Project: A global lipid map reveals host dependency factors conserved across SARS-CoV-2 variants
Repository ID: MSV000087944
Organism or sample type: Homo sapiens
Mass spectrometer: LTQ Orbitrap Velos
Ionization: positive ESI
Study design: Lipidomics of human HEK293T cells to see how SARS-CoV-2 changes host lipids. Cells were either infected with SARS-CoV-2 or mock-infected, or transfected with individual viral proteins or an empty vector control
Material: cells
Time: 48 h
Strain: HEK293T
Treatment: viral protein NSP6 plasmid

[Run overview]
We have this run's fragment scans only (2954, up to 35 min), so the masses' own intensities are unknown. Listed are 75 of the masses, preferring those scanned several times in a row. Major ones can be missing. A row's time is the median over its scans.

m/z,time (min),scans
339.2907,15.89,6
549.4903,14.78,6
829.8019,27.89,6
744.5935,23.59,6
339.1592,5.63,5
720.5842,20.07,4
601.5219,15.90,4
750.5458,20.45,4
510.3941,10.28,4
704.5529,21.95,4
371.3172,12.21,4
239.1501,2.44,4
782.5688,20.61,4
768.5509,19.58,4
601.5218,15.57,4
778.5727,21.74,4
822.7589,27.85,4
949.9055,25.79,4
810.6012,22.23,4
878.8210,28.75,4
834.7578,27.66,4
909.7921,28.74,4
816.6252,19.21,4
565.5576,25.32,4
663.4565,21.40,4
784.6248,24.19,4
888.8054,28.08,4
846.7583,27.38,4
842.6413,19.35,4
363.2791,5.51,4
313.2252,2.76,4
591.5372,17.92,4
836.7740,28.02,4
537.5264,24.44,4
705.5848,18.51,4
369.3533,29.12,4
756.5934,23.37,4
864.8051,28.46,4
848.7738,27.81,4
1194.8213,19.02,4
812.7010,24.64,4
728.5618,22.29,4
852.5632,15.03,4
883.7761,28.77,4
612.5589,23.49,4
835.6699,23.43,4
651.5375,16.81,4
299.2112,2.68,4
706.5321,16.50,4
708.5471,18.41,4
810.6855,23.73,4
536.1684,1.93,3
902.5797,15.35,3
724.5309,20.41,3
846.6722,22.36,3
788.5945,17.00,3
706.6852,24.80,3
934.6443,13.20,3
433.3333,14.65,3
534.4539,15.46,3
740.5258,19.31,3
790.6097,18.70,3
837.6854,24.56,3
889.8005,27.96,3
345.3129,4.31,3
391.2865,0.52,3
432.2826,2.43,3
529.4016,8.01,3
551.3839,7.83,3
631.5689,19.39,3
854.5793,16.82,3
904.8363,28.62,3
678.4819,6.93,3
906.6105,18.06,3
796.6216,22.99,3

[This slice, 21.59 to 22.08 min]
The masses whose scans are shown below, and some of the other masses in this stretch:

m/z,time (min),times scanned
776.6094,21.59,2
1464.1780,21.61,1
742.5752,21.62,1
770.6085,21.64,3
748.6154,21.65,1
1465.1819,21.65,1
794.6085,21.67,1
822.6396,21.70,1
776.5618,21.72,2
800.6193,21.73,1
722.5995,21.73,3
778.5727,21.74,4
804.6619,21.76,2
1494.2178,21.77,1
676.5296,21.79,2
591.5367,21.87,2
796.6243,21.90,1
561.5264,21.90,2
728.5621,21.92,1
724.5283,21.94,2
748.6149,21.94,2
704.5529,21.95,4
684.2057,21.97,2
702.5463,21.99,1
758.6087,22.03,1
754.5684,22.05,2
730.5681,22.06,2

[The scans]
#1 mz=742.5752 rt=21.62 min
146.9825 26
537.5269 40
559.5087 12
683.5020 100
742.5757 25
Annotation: Precursor loses C3H9N to 683.5020. Peaks explained: 683.5020 C37H73NaO7P+, 537.5269 C35H69O3+, 146.9825 C2H5NaO4P+. Ion formula probably C40H82NNaO7P+. Class: Glycerophospholipids.

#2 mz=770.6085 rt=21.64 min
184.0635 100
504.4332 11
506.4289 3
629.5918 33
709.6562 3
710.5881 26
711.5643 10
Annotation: Precursor loses C2H4O2 to 710.5881. Ion formula C44H85NO7P+; adduct and structure open.

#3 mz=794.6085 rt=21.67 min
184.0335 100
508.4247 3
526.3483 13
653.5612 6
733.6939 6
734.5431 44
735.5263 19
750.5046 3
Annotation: Ion formula probably C46H85NO7P+. This scan alone may not settle the call. Much of the strong signal is not assigned to this ion.

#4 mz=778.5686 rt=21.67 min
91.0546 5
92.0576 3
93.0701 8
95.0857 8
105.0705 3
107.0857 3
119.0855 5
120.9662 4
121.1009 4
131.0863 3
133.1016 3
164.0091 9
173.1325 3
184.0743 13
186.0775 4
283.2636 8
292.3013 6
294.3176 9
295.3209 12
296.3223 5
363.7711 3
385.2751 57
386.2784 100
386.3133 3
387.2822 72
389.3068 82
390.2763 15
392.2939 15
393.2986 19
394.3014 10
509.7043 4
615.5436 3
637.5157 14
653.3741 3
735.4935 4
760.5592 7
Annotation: Ion formula probably C45H79NO7P+. The selected precursor is its M+2 isotope peak.

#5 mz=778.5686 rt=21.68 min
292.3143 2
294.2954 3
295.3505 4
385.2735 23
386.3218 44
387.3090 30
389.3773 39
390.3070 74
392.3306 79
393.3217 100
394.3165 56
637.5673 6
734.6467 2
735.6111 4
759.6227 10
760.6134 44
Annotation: Ion formula probably C45H79NO7P+. The selected precursor is its M+2 isotope peak.

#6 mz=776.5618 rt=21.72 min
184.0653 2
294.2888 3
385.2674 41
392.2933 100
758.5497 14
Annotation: Assigned product ions: 758.5497 C45H77NO6P+, 392.2933 C20H43NO4P+. Ion formula probably C45H79NO7P+. Class: Glycerophospholipids.

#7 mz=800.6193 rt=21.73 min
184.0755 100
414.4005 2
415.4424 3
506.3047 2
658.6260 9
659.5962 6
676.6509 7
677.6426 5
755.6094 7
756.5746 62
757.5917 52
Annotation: Ion formula C45H87NO8P+; adduct and structure open.

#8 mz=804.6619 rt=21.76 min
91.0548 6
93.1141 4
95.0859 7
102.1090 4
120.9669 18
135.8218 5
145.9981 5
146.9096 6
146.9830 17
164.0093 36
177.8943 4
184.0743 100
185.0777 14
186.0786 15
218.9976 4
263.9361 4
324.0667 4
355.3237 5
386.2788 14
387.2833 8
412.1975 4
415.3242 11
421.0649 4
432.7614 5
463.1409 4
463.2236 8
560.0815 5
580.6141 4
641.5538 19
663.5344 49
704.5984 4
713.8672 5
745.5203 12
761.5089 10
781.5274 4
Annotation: Small ions: 95.0859 C7H11+, 91.0548 C7H7+. No confident formula. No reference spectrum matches.

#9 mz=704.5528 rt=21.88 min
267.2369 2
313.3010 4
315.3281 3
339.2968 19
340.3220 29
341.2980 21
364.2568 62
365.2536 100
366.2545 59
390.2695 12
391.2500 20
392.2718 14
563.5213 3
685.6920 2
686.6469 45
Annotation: Ion formula probably C39H77NO7P+. The selected precursor is its M+2 isotope peak.

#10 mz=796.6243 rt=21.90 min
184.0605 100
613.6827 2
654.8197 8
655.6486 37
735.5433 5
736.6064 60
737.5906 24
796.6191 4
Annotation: Ion formula probably C46H87NO7P+.

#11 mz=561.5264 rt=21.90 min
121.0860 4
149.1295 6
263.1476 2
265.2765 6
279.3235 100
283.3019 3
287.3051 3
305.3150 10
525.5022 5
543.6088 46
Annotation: Ion formula probably C37H69O3+. This scan alone may not settle the call. Much of the strong signal is not assigned to this ion.

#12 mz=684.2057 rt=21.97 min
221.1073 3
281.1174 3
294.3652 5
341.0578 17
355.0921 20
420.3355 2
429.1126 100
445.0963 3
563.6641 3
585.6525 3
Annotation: Reads as siloxane background ion. This scan alone may not settle the call.

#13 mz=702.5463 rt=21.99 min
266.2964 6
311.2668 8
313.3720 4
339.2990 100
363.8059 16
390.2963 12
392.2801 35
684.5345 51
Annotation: Ion formula probably C39H77NO7P+. This scan alone may not settle the call. Much of the strong signal is not assigned to this ion.

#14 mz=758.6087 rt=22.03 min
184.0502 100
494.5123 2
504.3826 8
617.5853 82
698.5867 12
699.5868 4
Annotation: Precursor loses C2H4O2 to 698.5867. Fragments: 698.5867 C41H81NO5P+, 504.3826 C27H55NO5P+. Likely formula C43H84NO7P ([M+H]+, ion C43H85NO7P+). Class: Glycerophospholipids.

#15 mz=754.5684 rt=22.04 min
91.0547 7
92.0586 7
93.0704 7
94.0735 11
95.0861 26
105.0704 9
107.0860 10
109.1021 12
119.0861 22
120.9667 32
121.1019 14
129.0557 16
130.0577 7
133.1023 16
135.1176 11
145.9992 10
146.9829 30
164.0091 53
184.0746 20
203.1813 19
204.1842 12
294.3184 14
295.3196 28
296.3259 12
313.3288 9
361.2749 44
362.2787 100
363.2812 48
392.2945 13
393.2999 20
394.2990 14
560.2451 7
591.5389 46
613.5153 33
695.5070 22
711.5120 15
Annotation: Small ions: 133.1023 C10H13+, 129.0557 C6H9O3+, 121.1019 C9H13+, 119.0861 C9H11+, 95.0861 C7H11+. No confident formula. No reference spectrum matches.

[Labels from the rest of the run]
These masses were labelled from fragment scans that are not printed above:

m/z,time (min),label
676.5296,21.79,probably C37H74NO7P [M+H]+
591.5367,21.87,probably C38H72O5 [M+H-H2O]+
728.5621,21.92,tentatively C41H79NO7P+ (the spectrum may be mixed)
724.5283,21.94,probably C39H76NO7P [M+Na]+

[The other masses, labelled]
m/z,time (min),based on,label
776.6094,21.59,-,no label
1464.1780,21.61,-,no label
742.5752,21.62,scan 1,tentatively C40H82NNaO7P+
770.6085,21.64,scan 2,probably C44H85NO7P+
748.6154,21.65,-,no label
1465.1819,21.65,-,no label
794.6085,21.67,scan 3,tentatively C46H85NO7P+ (the spectrum may be mixed)
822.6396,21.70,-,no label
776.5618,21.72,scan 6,tentatively C45H79NO7P+
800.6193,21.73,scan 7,probably C45H87NO8P+
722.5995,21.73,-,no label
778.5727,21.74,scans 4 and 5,perhaps an isotope peak of C45H79NO7P+
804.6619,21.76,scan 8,no label
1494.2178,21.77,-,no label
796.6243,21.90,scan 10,tentatively C46H87NO7P+
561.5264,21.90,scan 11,tentatively C37H69O3+ (the spectrum may be mixed)
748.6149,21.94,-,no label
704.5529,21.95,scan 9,perhaps an isotope peak of C39H77NO7P+
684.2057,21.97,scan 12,probably a siloxane background ion
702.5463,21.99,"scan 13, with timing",probably [M+H]+ of the molecule that gives 724.5283 (C39H76NO7P)
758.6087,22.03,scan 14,probably C43H84NO7P [M+H]+
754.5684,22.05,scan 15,no label
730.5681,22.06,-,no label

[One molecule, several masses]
- At 21.94 min, 2 masses probably come from one molecule, C39H76NO7P: 724.5283 [M+Na]+ and 702.5463 [M+H]+.